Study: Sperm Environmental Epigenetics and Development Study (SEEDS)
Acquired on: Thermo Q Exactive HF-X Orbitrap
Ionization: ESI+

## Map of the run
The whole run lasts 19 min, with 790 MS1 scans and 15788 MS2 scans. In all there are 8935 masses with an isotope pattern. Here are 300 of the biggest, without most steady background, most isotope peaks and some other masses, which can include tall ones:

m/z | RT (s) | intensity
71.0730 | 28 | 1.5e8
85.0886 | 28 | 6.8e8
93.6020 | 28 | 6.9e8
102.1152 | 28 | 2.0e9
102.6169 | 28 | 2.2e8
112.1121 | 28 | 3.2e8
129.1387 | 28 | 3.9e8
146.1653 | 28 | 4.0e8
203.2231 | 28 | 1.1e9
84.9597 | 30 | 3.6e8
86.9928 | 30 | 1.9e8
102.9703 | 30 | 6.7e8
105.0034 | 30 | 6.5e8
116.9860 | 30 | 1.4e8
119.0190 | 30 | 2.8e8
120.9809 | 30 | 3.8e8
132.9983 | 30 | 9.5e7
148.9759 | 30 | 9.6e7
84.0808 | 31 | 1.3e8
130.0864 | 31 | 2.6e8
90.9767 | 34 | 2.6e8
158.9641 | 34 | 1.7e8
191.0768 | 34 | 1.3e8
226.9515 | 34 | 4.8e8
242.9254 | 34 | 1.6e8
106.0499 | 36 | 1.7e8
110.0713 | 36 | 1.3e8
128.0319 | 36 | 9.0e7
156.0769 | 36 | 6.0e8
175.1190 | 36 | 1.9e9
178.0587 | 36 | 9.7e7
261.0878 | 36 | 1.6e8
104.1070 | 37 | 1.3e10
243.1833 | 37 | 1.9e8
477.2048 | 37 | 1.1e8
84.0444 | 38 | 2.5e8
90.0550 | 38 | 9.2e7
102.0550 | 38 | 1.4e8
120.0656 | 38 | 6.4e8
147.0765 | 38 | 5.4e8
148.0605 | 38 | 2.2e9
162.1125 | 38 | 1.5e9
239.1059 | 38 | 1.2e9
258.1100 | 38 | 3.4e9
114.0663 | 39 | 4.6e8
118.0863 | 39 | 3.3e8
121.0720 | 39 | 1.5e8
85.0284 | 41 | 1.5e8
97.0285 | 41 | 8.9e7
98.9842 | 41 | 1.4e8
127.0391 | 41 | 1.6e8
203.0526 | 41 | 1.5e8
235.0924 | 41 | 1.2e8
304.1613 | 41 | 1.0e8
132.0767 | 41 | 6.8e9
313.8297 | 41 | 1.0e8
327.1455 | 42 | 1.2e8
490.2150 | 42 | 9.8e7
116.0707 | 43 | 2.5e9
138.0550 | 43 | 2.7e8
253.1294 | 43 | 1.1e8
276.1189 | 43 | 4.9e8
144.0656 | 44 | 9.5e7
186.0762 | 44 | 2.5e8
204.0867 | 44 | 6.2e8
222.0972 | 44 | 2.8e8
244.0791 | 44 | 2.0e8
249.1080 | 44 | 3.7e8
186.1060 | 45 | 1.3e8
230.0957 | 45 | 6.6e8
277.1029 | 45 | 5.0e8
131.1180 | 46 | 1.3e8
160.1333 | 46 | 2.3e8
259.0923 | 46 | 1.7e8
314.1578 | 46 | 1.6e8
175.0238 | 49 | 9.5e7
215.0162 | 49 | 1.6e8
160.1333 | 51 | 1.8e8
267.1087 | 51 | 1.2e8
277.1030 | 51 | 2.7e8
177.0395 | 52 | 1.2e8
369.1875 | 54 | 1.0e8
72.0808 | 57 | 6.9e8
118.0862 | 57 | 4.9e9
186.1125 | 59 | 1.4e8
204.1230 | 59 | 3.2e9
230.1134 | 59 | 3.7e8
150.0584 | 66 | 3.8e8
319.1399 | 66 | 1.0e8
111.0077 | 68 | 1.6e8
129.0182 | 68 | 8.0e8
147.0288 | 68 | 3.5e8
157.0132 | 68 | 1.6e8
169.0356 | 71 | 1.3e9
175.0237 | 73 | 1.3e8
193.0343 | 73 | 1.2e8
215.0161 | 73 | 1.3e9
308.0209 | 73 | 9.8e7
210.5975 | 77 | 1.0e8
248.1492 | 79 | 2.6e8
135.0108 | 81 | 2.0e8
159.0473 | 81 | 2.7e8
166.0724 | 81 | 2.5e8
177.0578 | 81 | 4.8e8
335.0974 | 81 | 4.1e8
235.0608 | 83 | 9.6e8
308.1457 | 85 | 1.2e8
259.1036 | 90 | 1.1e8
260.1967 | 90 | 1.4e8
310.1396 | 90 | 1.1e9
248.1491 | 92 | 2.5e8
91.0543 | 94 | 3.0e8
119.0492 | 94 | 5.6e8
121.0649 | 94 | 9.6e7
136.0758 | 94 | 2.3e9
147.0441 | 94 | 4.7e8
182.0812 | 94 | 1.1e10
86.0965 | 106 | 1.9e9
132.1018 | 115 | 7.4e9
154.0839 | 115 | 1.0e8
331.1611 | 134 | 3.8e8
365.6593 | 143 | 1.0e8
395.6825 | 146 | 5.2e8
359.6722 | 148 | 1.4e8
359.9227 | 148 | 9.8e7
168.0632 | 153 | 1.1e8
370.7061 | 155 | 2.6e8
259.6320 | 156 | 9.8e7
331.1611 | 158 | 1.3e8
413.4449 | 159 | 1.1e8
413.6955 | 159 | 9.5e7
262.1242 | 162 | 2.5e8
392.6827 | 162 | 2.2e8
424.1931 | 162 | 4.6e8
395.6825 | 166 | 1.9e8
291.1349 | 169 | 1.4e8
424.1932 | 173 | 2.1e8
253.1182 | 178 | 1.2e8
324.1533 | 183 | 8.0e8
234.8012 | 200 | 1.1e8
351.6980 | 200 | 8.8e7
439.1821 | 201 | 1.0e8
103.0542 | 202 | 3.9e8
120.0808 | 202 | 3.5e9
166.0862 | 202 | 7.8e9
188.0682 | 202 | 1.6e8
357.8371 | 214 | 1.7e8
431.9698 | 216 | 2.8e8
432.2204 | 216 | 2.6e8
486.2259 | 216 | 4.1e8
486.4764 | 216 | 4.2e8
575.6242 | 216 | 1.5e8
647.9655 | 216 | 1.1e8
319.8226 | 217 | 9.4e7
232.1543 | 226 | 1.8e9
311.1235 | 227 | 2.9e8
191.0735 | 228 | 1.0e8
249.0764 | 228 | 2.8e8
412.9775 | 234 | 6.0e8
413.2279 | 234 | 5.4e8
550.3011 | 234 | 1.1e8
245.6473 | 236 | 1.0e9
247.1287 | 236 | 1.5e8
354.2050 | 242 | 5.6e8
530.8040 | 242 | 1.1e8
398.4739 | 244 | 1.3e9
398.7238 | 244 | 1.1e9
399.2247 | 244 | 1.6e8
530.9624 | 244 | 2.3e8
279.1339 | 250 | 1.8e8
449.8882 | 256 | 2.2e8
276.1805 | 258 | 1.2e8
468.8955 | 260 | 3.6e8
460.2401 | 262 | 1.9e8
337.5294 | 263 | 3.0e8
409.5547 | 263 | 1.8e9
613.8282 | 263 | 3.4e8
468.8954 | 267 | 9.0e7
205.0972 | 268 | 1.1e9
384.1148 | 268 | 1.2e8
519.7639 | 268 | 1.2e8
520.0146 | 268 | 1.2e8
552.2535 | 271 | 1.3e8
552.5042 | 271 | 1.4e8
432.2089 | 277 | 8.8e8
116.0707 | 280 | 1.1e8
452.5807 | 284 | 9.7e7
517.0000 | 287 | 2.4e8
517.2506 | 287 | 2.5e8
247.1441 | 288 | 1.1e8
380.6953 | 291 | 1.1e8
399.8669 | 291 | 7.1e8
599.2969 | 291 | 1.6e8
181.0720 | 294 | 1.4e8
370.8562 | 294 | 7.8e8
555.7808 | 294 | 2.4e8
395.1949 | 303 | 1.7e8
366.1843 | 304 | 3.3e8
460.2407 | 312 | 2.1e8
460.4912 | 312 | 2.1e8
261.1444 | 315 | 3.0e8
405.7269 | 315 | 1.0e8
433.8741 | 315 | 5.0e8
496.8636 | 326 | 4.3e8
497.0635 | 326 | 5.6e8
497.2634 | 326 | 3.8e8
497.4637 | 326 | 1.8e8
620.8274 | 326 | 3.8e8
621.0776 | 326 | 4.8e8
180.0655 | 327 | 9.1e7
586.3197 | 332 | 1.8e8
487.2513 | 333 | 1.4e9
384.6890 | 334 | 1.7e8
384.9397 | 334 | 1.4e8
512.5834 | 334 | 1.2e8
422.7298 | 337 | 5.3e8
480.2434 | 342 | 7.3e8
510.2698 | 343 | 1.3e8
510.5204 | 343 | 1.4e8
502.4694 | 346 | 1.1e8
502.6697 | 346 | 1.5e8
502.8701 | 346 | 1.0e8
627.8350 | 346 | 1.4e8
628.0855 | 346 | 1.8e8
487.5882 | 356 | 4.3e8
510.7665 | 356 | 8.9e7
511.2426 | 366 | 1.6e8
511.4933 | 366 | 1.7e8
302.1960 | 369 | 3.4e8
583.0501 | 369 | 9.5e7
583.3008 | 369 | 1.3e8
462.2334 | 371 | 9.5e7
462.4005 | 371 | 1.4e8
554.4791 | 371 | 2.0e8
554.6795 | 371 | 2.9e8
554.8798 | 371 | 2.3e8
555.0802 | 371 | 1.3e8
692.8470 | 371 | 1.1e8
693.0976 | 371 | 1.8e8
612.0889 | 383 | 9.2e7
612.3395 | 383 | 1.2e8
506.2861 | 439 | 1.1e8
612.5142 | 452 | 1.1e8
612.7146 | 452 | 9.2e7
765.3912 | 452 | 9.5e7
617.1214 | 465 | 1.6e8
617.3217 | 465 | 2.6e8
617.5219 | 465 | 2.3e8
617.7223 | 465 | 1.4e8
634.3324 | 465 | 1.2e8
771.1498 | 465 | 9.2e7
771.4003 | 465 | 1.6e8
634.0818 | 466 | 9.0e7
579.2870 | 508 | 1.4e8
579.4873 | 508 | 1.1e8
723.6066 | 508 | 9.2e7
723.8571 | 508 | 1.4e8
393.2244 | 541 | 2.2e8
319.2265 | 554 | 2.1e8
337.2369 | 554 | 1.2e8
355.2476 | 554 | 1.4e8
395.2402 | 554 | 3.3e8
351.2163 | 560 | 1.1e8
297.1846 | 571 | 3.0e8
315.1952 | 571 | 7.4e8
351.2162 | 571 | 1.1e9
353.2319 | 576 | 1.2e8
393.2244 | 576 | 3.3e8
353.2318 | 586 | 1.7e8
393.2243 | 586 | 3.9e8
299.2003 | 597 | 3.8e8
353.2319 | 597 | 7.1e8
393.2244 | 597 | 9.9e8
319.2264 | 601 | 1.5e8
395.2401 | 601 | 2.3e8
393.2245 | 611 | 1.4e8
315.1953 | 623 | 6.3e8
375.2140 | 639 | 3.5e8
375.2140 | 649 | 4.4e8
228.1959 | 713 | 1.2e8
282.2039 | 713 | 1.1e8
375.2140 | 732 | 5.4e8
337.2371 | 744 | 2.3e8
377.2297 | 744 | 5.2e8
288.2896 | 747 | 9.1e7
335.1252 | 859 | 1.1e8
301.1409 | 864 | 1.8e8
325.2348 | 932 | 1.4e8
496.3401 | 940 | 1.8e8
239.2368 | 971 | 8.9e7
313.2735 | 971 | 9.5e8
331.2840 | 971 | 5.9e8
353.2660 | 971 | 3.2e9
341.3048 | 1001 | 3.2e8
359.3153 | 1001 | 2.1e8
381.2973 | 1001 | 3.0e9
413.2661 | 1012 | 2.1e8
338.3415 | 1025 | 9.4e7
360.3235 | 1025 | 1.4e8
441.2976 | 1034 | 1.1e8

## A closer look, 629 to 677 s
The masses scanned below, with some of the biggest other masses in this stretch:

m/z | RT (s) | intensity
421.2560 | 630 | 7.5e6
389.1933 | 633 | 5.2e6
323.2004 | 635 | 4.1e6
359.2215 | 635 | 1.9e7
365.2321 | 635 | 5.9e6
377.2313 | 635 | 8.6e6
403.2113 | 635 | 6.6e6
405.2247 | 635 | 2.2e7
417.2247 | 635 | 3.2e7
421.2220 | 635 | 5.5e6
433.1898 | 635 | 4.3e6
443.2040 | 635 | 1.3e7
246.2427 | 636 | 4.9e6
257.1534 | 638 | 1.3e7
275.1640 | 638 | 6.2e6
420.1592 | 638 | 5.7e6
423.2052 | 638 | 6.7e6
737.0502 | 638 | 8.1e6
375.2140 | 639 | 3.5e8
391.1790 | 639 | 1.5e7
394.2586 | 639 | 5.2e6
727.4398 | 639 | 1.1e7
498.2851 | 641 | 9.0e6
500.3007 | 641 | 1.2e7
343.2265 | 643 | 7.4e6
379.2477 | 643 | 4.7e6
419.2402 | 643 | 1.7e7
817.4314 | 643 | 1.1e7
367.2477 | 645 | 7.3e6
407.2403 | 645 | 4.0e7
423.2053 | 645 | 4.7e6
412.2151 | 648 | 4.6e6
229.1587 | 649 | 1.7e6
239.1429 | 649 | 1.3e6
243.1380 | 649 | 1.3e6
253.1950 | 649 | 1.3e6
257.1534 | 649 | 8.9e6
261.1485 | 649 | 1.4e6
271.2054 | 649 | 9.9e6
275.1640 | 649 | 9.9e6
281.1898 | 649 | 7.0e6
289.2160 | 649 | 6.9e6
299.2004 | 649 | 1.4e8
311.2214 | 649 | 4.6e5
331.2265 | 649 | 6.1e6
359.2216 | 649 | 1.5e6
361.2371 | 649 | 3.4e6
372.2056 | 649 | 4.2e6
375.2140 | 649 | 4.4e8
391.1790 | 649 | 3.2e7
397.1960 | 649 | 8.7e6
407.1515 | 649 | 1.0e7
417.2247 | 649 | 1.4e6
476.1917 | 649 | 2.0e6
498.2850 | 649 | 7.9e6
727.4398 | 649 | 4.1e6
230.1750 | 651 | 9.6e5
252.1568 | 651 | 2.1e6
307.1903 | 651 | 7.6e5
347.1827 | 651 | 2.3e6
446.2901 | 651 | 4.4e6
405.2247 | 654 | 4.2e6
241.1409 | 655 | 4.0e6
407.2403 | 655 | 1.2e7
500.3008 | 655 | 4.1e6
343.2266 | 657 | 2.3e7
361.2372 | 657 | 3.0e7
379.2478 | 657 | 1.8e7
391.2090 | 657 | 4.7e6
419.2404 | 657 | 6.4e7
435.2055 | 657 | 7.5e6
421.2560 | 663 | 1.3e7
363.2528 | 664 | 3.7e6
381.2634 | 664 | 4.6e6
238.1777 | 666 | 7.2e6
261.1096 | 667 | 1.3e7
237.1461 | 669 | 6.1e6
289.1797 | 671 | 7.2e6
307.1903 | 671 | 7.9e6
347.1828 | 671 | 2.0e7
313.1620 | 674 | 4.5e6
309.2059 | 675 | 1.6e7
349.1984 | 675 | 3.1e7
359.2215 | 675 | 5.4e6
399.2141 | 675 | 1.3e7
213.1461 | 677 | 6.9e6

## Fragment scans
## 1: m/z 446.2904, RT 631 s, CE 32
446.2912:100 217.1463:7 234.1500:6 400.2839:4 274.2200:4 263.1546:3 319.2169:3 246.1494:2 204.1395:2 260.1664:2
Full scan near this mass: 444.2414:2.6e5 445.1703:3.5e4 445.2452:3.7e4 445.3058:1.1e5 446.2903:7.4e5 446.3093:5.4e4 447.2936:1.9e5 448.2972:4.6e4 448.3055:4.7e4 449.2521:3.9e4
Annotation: Composition C26H40NO5+; not identified further. Estimated probability 0.91.
Annotated peaks:
  m/z 217.1463 C14H19NO+•
  m/z 234.1500 C14H20NO2+
  m/z 246.1494 C15H20NO2+
  m/z 400.2839 C25H38NO3+ (CH2O2 lost)
  m/z 446.2912 C26H40NO5+ (precursor)

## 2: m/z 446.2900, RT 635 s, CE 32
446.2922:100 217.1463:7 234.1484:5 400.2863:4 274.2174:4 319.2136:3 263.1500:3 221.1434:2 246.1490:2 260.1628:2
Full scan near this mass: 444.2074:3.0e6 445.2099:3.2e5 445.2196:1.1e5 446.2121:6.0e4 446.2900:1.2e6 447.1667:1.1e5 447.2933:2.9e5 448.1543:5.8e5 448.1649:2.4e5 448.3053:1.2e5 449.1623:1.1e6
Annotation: Composition C26H40NO5+; not identified further. Estimated probability 0.91.
Annotated peaks:
  m/z 217.1463 C14H19NO+•
  m/z 234.1484 C14H20NO2+
  m/z 246.1490 C15H20NO2+
  m/z 274.2174 C18H28NO+ (C8H12O4 lost)
  m/z 319.2136 C19H29NO3+•
  m/z 400.2863 C25H38NO3+ (CH2O2 lost)
  m/z 446.2922 C26H40NO5+ (precursor)

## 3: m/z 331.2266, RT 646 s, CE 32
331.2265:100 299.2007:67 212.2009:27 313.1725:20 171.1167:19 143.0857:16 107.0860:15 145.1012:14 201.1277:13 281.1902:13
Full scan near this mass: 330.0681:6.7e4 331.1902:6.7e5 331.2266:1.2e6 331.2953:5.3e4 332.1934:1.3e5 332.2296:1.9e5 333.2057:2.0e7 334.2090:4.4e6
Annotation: Composition C21H31O3+; not identified further. Estimated probability 1.00.
Annotated peaks:
  m/z 107.0860 C8H11+
  m/z 143.0857 C11H11+ (C10H20O3 lost)
  m/z 145.1012 C11H13+ (C10H18O3 lost)
  m/z 171.1167 C13H15+ (C8H16O3 lost)
  m/z 201.1277 C14H17O+ (C7H14O2 lost)
  m/z 281.1902 C20H25O+
  m/z 299.2007 C20H27O2+ (CH4O lost)
  m/z 331.2265 C21H31O3+ (precursor)

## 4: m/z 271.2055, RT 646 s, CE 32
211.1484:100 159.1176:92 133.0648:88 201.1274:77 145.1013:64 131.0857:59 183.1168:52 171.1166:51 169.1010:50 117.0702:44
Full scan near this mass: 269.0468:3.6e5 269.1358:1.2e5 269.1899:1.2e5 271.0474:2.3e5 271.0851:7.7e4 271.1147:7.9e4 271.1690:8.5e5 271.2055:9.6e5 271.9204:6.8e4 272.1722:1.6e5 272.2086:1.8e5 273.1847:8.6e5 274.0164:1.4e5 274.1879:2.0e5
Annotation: Composition C19H27O+; not identified further. Estimated probability 1.00.
Annotated peaks:
  m/z 117.0702 C9H9+ (C10H18O lost)
  m/z 131.0857 C10H11+ (C9H16O lost)
  m/z 133.0648 C9H9O+ (C10H18 lost)
  m/z 145.1013 C11H13+ (C8H14O lost)
  m/z 159.1176 C12H15+ (C7H12O lost)
  m/z 169.1010 C13H13+ (C6H14O lost)
  m/z 171.1166 C13H15+ (C6H12O lost)
  m/z 183.1168 C14H15+ (C5H12O lost)
  m/z 201.1274 C14H17O+ (C5H10 lost)
  m/z 211.1484 C16H19+ (C3H8O lost)

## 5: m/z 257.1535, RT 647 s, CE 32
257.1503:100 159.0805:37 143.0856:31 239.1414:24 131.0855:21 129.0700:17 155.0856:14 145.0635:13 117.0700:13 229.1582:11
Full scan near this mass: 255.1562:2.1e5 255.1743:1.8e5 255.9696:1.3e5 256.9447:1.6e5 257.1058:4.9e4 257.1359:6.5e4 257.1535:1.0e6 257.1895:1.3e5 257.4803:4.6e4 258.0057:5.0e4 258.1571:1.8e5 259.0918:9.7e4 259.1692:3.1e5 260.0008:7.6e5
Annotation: Precursor loses CO to 229.1582. By mass alone: 155.0856 C12H11+, 143.0856 C11H11+, 131.0855 C10H11+, 129.0700 C10H9+, 117.0700 C9H9+.

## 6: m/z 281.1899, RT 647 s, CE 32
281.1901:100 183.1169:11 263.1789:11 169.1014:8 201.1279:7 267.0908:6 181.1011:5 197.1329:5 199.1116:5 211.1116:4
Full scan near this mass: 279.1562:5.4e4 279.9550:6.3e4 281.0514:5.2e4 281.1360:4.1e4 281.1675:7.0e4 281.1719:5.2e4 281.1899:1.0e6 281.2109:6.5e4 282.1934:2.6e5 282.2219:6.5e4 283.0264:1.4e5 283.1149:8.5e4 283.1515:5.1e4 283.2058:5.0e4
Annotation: Composition C20H25O+; not identified further. Estimated probability 0.99.
Annotated peaks:
  m/z 169.1014 C13H13+ (C7H12O lost)
  m/z 181.1011 C14H13+ (C6H12O lost)
  m/z 183.1169 C14H15+ (C6H10O lost)
  m/z 197.1329 C15H17+ (C5H8O lost)
  m/z 199.1116 C14H15O+ (C6H10 lost)
  m/z 201.1279 C14H17O+ (C6H8 lost)
  m/z 211.1116 C15H15O+ (C5H10 lost)
  m/z 263.1789 C20H23+ (H2O lost)
  m/z 281.1901 C20H25O+ (precursor)

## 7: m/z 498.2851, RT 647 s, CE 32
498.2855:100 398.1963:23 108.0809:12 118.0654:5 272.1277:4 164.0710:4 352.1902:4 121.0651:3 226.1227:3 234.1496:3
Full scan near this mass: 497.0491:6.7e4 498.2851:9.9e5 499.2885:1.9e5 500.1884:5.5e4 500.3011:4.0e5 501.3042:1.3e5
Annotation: Composition C29H40NO6+; not identified further. Estimated probability 0.98. Class: Carboxylic acids and derivatives.
Annotated peaks:
  m/z 108.0809 C7H10N+
  m/z 118.0654 C8H8N+
  m/z 121.0651 C8H9O+
  m/z 164.0710 C9H10NO2+
  m/z 226.1227 C15H16NO+
  m/z 234.1496 C14H20NO2+
  m/z 272.1277 C16H18NO3+
  m/z 352.1902 C22H26NO3+ (C7H14O3 lost)
  m/z 398.1963 C23H28NO5+ (C6H12O lost)
  m/z 498.2855 C29H40NO6+ (precursor)

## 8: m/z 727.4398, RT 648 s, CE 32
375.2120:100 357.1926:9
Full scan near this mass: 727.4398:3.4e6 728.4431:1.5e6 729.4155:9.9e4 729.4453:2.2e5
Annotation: Best ion formula, uncertain: C40H64NaO10+. A better scan would help confirm this. Estimated probability 0.86.
Annotated peaks:
  m/z 375.2120 C29H27+

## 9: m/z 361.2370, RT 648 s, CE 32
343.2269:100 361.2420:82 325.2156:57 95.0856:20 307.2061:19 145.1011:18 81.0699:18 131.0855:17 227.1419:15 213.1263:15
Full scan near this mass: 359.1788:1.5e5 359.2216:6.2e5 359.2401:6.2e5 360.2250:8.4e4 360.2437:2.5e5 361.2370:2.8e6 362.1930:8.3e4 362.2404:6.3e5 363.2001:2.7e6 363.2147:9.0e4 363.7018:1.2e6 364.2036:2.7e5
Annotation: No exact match. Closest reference: Prostaglandin A1, CCCCCC(O)C=CC1C=CC(=O)C1CCCCCCC(=O)O ([M+H-H2O]+ 319.2268), shifted by +42.0106 (+C2H2O). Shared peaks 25, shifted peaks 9. That gives C22H33O4+. Treat the relationship as a lead only.
Annotated peaks:
  m/z 81.0699 C6H9+
  m/z 95.0856 C7H11+
  m/z 131.0855 C10H11+
  m/z 145.1011 C11H13+
  m/z 325.2156 C22H29O2+ (2 H2O lost)
  m/z 343.2269 C22H31O3+ (H2O lost)

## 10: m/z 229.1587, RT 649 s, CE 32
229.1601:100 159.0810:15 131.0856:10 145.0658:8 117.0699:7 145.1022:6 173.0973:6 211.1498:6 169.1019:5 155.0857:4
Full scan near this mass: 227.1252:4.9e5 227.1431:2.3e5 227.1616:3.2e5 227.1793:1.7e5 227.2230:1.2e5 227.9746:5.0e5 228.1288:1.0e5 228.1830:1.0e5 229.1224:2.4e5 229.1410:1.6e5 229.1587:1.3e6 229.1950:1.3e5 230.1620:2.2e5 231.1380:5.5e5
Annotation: Precursor loses C4H8 to 173.0973. By mass alone: 169.1019 C13H13+, 155.0857 C12H11+, 131.0856 C10H11+, 117.0699 C9H9+.

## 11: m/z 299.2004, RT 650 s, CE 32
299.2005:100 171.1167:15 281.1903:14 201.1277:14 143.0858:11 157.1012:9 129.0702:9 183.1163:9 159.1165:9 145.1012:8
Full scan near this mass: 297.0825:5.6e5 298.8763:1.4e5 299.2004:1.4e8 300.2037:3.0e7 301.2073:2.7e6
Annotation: Composition C20H27O2+; not identified further. Estimated probability 1.00.
Annotated peaks:
  m/z 129.0702 C10H9+ (C10H18O2 lost)
  m/z 143.0858 C11H11+ (C9H16O2 lost)
  m/z 145.1012 C11H13+ (C9H14O2 lost)
  m/z 157.1012 C12H13+ (C8H14O2 lost)
  m/z 159.1165 C12H15+ (C8H12O2 lost)
  m/z 171.1167 C13H15+ (C7H12O2 lost)
  m/z 183.1163 C14H15+ (C6H12O2 lost)
  m/z 201.1277 C14H17O+ (C6H10O lost)
  m/z 281.1903 C20H25O+ (H2O lost)
  m/z 299.2005 C20H27O2+ (precursor)

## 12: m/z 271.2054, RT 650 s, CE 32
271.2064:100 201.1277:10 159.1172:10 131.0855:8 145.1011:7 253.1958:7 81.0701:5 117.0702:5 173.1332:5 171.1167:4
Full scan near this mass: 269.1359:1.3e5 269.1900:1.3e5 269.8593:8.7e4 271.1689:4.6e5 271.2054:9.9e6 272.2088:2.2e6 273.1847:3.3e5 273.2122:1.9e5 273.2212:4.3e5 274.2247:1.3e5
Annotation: Composition C19H27O+; not identified further. Estimated probability 1.00.
Annotated peaks:
  m/z 81.0701 C6H9+ (C13H18O lost)
  m/z 117.0702 C9H9+ (C10H18O lost)
  m/z 131.0855 C10H11+ (C9H16O lost)
  m/z 145.1011 C11H13+ (C8H14O lost)
  m/z 159.1172 C12H15+ (C7H12O lost)
  m/z 171.1167 C13H15+ (C6H12O lost)
  m/z 173.1332 C13H17+ (C6H10O lost)
  m/z 201.1277 C14H17O+ (C5H10 lost)
  m/z 253.1958 C19H25+ (H2O lost)
  m/z 271.2064 C19H27O+ (precursor)

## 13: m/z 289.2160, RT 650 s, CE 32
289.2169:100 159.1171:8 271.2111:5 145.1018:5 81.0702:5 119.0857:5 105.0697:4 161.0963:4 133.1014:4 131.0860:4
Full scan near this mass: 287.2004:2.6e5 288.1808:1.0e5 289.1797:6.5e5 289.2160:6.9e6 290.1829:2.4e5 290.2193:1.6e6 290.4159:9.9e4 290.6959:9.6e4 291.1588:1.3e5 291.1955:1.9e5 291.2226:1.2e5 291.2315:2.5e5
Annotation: Composition C19H29O2+; not identified further. Estimated probability 1.00.
Annotated peaks:
  m/z 81.0702 C6H9+
  m/z 105.0697 C8H9+ (C11H20O2 lost)
  m/z 119.0857 C9H11+ (C10H18O2 lost)
  m/z 131.0860 C10H11+ (C9H18O2 lost)
  m/z 133.1014 C10H13+ (C9H16O2 lost)
  m/z 145.1018 C11H13+ (C8H16O2 lost)
  m/z 159.1171 C12H15+ (C7H14O2 lost)
  m/z 161.0963 C11H13O+ (C8H16O lost)
  m/z 289.2169 C19H29O2+ (precursor)

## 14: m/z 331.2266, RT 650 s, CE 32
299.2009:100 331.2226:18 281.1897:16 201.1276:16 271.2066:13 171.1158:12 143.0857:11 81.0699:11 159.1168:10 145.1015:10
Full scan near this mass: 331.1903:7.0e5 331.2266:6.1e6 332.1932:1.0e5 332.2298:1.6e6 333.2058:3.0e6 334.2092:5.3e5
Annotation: Level 3: related to the [M+H]+ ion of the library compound, CCCCC=CC=CC1=C(C=CCCCCC(=O)O)CCC1=O, with +CH2 (+14.0157 Da). (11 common, 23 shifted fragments) So [M+H]+ of C21H30O3. The link is tentative.
Annotated peaks:
  m/z 81.0699 C6H9+
  m/z 143.0857 C11H11+ (C10H20O3 lost)
  m/z 145.1015 C11H13+ (C10H18O3 lost)
  m/z 159.1168 C12H15+ (C9H16O3 lost)
  m/z 201.1276 C14H17O+ (C7H14O2 lost)
  m/z 271.2066 C19H27O+ (C2H4O2 lost)
  m/z 281.1897 C20H25O+
  m/z 299.2009 C20H27O2+ (CH4O lost)

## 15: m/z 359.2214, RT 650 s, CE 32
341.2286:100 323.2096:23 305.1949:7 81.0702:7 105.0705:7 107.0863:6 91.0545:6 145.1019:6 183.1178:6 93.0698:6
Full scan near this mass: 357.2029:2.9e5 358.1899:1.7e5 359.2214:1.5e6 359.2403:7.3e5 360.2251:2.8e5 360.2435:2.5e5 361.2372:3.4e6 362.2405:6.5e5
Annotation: Composition C22H31O4+; not identified further. A better scan would help confirm this.

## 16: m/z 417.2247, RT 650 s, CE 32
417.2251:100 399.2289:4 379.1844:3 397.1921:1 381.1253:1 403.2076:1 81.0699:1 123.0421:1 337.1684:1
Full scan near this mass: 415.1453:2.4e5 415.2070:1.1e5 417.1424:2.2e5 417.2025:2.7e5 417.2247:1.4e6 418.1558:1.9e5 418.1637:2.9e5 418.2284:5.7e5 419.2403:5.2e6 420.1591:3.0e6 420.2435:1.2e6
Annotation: Best ion formula, uncertain: C22H34NaO6+. A better scan would help confirm this.

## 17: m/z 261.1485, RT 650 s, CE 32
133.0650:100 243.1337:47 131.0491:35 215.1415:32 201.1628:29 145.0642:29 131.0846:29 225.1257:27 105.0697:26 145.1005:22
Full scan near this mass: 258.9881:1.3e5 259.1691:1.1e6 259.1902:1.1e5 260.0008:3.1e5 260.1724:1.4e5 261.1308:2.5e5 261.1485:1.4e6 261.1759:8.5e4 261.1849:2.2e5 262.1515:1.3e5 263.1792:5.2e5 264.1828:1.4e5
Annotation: Composition C16H21O3+; not identified further. A better scan would help confirm this. Estimated probability 0.94.
Annotated peaks:
  m/z 105.0697 C8H9+ (C8H12O3 lost)
  m/z 131.0491 C9H7O+ (C7H14O2 lost)
  m/z 133.0650 C9H9O+ (C7H12O2 lost)
  m/z 145.0642 C10H9O+ (C6H12O2 lost)
  m/z 145.1005 C11H13+ (C5H8O3 lost)

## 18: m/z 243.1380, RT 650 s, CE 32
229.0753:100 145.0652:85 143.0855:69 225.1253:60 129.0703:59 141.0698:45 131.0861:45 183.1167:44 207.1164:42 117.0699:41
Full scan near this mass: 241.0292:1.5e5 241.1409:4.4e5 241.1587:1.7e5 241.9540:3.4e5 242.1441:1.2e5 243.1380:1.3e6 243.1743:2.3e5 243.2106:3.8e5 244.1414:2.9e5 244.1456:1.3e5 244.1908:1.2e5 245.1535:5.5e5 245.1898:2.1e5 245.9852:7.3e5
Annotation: Precursor loses 2 H2O to 207.1164, C2H4O2 to 183.1167. By mass alone: 143.0855 C11H11+, 141.0698 C11H9+, 131.0861 C10H11+, 129.0703 C10H9+, 117.0699 C9H9+.

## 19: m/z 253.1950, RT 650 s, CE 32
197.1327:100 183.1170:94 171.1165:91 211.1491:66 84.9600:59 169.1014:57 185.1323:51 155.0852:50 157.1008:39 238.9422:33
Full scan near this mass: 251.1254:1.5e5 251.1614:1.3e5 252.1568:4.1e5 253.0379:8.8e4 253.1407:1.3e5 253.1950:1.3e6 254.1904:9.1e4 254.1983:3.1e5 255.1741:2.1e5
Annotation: Precursor loses C3H6 to 211.1491, C4H8 to 197.1327, C5H8 to 185.1323. Candidate ion formulas, none certain: C19H25+ 0.86. Under C19H25+: assigned ions: 211.1491 C16H19+, 197.1327 C15H17+, 185.1323 C14H17+, 183.1170 C14H15+, 171.1165 C13H15+, 169.1014 C13H13+, 157.1008 C12H13+, 155.0852 C12H11+.

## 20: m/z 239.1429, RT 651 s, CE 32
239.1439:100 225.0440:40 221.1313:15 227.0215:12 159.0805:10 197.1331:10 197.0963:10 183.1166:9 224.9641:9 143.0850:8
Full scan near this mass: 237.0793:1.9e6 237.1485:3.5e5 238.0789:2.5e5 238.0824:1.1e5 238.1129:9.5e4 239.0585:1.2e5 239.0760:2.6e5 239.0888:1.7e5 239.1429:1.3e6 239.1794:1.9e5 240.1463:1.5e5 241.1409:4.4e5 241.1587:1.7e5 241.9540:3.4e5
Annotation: Composition C17H19O+; not identified further. A better scan would help confirm this.

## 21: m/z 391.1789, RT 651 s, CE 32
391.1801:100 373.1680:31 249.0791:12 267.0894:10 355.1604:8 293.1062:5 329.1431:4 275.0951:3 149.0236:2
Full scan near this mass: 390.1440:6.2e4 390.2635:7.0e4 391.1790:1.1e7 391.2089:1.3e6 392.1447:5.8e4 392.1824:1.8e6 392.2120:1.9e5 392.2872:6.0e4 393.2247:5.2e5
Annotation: Precursor loses H2O to 373.1680. Candidate ion formulas, none certain: C19H24FN4O4+ 0.26; C18H31O7S+ 0.11.

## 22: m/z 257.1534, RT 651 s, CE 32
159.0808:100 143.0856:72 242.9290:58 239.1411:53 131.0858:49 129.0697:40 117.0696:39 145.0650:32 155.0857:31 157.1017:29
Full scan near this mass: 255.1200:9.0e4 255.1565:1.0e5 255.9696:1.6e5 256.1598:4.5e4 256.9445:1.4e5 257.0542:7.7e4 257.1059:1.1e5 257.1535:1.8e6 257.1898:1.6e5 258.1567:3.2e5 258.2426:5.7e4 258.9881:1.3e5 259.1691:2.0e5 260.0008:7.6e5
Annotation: By mass alone: 157.1017 C12H13+, 155.0857 C12H11+, 143.0856 C11H11+, 131.0858 C10H11+, 129.0697 C10H9+, 117.0696 C9H9+.

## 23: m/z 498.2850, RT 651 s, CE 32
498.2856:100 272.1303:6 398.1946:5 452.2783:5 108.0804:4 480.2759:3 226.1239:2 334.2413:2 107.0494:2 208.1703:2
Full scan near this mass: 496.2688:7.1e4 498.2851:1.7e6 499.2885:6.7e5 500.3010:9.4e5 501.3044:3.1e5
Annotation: Composition C29H40NO6+; not identified further. Estimated probability 0.98.
Annotated peaks:
  m/z 107.0494 C7H7O+
  m/z 108.0804 C7H10N+
  m/z 208.1703 C13H22NO+
  m/z 452.2783 C28H38NO4+ (CH2O2 lost)
  m/z 480.2759 C29H38NO5+ (H2O lost)
  m/z 498.2856 C29H40NO6+ (precursor)

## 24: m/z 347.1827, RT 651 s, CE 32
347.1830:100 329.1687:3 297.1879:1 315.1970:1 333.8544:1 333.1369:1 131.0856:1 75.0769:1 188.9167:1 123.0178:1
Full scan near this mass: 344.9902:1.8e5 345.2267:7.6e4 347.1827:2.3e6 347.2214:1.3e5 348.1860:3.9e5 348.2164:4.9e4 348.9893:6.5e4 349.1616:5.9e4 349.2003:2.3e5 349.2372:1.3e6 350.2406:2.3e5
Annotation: Best ion formula, uncertain: C18H28NaO5+. A better scan would help confirm this.

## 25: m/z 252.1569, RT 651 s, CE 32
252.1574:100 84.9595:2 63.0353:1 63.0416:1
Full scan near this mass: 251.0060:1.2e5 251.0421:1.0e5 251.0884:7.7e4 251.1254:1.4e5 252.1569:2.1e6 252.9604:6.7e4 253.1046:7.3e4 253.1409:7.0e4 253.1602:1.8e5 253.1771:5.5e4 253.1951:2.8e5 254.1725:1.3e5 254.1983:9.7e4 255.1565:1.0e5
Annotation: Composition C12H23NNaO3+; not identified further. Another ion of the same compound would help confirm this.

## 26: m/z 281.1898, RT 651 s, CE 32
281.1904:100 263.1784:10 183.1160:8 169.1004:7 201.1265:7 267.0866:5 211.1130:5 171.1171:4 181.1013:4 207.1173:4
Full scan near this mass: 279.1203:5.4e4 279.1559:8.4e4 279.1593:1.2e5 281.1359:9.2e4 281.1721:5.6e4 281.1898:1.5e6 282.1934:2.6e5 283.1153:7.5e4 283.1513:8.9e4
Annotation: Composition C20H25O+; not identified further.

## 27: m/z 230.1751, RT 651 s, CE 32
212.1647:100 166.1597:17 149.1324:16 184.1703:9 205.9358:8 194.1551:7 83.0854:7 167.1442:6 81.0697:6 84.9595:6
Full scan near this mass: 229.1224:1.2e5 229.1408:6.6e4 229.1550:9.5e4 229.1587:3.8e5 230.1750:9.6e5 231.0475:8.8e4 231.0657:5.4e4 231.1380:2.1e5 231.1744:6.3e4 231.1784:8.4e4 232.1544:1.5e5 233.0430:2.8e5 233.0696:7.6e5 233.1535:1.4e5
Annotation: C12H24NO3+; most likely C12H23NO3 as [M+H]+. No structure assigned. Estimated probability 0.94. Class: Fatty Acyls.
Annotated peaks:
  m/z 81.0697 C6H9+ (C6H15NO3 lost)
  m/z 83.0854 C6H11+ (C6H13NO3 lost)
  m/z 149.1324 C11H17+
  m/z 166.1597 C11H20N+ (CH2O2 + H2O lost)
  m/z 184.1703 C11H22NO+ (CH2O2 lost)
  m/z 194.1551 C12H20NO+ (2 H2O lost)
  m/z 212.1647 C12H22NO2+ (H2O lost)
Candidates for C12H23NO3 [M+H]+, with the chance of each:
  21% 12-amino-12-oxododecanoic acid, NC(=O)CCCCCCCCCCC(=O)O (in silico)
  79% not listed

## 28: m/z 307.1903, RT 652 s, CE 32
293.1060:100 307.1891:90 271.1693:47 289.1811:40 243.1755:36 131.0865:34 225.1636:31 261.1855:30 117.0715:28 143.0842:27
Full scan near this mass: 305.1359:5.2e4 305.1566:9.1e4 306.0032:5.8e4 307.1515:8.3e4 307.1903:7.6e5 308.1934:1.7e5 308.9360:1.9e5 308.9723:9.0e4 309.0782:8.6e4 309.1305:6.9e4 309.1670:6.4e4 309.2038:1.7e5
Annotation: Composition C18H27O4+; not identified further. Estimated probability 0.95.
Annotated peaks:
  m/z 131.0865 C10H11+ (C8H16O4 lost)
  m/z 225.1636 C17H21+
  m/z 243.1755 C17H23O+ (CH2O2 + H2O lost)
  m/z 261.1855 C17H25O2+ (CH2O2 lost)
  m/z 271.1693 C18H23O2+ (2 H2O lost)
  m/z 289.1811 C18H25O3+ (H2O lost)
  m/z 307.1891 C18H27O4+ (precursor)

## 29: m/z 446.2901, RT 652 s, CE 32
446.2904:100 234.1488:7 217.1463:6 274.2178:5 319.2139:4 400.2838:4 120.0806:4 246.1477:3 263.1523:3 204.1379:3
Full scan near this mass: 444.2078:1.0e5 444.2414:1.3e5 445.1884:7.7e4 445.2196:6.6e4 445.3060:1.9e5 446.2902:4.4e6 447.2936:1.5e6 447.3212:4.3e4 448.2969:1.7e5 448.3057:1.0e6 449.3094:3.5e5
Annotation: Composition C26H40NO5+; not identified further. Estimated probability 0.91.
Annotated peaks:
  m/z 120.0806 C8H10N+
  m/z 204.1379 C13H18NO+
  m/z 217.1463 C14H19NO+•
  m/z 234.1488 C14H20NO2+
  m/z 263.1523 C15H21NO3+•
  m/z 319.2139 C19H29NO3+•
  m/z 400.2838 C25H38NO3+ (CH2O2 lost)
  m/z 446.2904 C26H40NO5+ (precursor)

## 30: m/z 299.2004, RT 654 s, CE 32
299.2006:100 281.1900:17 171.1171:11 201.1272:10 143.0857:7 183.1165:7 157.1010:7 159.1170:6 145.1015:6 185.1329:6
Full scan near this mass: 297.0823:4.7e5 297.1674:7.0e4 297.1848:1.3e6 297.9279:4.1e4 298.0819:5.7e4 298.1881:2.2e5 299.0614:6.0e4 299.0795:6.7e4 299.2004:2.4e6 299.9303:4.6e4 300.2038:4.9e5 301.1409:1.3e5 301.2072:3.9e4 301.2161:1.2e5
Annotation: Composition C20H27O2+; not identified further. Estimated probability 1.00.
Annotated peaks:
  m/z 143.0857 C11H11+ (C9H16O2 lost)
  m/z 145.1015 C11H13+ (C9H14O2 lost)
  m/z 157.1010 C12H13+ (C8H14O2 lost)
  m/z 159.1170 C12H15+ (C8H12O2 lost)
  m/z 171.1171 C13H15+ (C7H12O2 lost)
  m/z 183.1165 C14H15+ (C6H12O2 lost)
  m/z 185.1329 C14H17+ (C6H10O2 lost)
  m/z 201.1272 C14H17O+ (C6H10O lost)
  m/z 281.1900 C20H25O+ (H2O lost)
  m/z 299.2006 C20H27O2+ (precursor)

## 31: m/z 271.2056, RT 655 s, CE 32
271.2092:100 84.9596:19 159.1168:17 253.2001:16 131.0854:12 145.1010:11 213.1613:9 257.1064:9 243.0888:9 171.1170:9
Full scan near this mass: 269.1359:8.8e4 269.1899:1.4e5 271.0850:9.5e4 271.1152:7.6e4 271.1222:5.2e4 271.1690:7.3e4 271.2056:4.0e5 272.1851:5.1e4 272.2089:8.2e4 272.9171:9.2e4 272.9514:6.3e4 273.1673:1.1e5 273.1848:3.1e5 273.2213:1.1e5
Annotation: By mass alone: 171.1170 C13H15+, 159.1168 C12H15+, 145.1010 C11H13+, 131.0854 C10H11+.

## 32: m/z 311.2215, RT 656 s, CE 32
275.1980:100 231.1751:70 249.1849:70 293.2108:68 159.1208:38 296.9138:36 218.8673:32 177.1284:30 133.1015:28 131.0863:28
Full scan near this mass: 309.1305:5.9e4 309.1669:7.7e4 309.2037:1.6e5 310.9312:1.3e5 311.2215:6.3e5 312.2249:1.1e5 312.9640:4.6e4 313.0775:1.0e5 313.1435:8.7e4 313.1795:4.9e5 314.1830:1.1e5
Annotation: Best ion formula, uncertain: C18H31O4+. Estimated probability 0.51.
Annotated peaks:
  m/z 131.0863 C10H11+
  m/z 133.1015 C10H13+ (C8H18O4 lost)
  m/z 177.1284 C12H17O+ (C6H14O3 lost)
  m/z 231.1751 C16H23O+
  m/z 249.1849 C16H25O2+ (C2H6O2 lost)
  m/z 293.2108 C18H29O3+ (H2O lost)

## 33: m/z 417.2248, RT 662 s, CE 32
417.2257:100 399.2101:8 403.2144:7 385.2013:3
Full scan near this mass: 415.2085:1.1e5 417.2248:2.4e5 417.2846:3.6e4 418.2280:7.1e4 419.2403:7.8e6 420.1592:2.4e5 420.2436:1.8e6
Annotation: Composition C22H34NaO6+; not identified further. A better scan would help confirm this.

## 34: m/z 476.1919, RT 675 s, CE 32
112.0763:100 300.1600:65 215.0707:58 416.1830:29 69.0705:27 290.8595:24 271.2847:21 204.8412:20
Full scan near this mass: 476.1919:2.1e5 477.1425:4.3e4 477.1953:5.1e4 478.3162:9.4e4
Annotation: C24H30NO9+; most likely C24H29NO9 as [M+H]+. No structure assigned. A better scan would help confirm this. Estimated probability 0.79.
Annotated peaks:
  m/z 69.0705 C5H9+
  m/z 112.0763 C6H10NO+
  m/z 215.0707 C13H11O3+
  m/z 300.1600 C18H22NO3+ (C6H8O6 lost)
  m/z 416.1830 C23H28O7+•

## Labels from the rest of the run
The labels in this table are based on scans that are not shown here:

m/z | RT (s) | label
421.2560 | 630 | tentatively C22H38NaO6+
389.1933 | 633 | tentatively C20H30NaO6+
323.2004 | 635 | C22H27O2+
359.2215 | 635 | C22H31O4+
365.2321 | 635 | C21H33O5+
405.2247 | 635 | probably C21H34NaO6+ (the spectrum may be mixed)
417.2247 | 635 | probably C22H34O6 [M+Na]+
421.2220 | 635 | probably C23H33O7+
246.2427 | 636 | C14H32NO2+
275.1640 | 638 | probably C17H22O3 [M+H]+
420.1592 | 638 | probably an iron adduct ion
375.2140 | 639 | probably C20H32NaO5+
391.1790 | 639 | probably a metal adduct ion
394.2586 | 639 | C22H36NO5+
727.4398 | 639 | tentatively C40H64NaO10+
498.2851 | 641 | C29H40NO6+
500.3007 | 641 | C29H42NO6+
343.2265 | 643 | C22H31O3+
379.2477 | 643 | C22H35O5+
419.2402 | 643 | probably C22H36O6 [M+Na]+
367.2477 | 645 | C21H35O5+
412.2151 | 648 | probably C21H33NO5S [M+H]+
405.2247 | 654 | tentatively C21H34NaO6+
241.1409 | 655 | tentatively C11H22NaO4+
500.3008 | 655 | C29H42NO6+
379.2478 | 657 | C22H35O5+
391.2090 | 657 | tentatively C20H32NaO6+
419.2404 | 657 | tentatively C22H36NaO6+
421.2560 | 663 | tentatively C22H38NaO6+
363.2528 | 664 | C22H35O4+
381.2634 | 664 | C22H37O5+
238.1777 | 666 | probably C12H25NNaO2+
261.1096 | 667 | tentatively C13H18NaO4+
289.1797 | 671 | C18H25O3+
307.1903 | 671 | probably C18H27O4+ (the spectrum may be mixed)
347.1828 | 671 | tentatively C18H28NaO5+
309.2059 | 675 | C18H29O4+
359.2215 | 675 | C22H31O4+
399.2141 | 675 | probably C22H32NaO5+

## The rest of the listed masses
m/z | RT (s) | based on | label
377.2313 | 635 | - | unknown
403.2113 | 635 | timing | probably [M+H-H2O]+ of the molecule that gives 421.2220 (C23H32O7)
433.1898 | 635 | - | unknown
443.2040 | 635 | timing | probably [M+Na]+ of the molecule that gives 421.2220 (C23H32O7)
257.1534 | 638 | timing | probably [M+H-H2O]+ of the molecule that gives 275.1640 (C17H22O3)
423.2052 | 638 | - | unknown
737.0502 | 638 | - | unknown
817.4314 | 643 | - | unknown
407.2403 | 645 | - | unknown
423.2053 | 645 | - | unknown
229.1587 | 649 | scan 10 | unknown
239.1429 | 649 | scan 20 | probably C17H19O+
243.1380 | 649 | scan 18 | unknown
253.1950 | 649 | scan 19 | unknown
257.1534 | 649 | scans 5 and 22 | unknown
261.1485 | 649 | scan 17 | probably C16H21O3+
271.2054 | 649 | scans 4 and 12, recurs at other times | C19H27O+ (perhaps background, or a peak's tail)
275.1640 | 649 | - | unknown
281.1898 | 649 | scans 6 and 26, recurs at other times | C20H25O+ (perhaps background, or a peak's tail)
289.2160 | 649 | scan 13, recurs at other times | C19H29O2+ (perhaps background, or a peak's tail)
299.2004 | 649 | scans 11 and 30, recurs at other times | C20H27O2+ (perhaps background, or a peak's tail)
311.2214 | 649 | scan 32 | tentatively C18H31O4+
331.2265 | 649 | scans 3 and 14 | probably C21H30O3 [M+H]+
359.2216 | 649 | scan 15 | probably C22H31O4+
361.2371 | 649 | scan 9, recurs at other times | C22H33O4+ (perhaps background, or a peak's tail)
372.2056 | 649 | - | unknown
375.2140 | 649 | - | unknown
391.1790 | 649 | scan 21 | unknown
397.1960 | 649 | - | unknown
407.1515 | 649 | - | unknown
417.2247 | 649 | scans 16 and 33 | tentatively C22H34NaO6+
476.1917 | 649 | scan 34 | probably C24H29NO9 [M+H]+
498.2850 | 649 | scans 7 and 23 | C29H40NO6+
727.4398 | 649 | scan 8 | tentatively C40H64NaO10+
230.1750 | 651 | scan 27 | probably C12H23NO3 [M+H]+
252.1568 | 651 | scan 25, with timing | probably [M+Na]+ of the molecule that gives 230.1750 (C12H23NO3)
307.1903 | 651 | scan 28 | C18H27O4+
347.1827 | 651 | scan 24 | tentatively C18H28NaO5+
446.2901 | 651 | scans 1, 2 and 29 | C26H40NO5+
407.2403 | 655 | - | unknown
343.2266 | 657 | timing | probably [M+H-2H2O]+ of the molecule that gives 379.2478 (C22H34O5)
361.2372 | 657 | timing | probably [M+H-H2O]+ of the molecule that gives 379.2478 (C22H34O5)
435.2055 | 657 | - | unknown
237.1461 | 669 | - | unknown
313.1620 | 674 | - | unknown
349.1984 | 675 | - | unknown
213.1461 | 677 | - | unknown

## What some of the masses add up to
- At 635 s, 3 masses probably come from one molecule, C23H32O7: 421.2220 [M+H]+, 443.2040 [M+Na]+ and 403.2113 [M+H-H2O]+.
- At 638 s, 2 masses probably come from one molecule, C17H22O3: 275.1640 [M+H]+ and 257.1534 [M+H-H2O]+.
- At 651 s, 2 masses probably come from one molecule, C12H23NO3: 230.1750 [M+H]+ and 252.1568 [M+Na]+.
- At 657 s, 3 masses probably come from one molecule, C22H34O5: 379.2478 [M+H]+, 361.2372 [M+H-H2O]+ and 343.2266 [M+H-2H2O]+.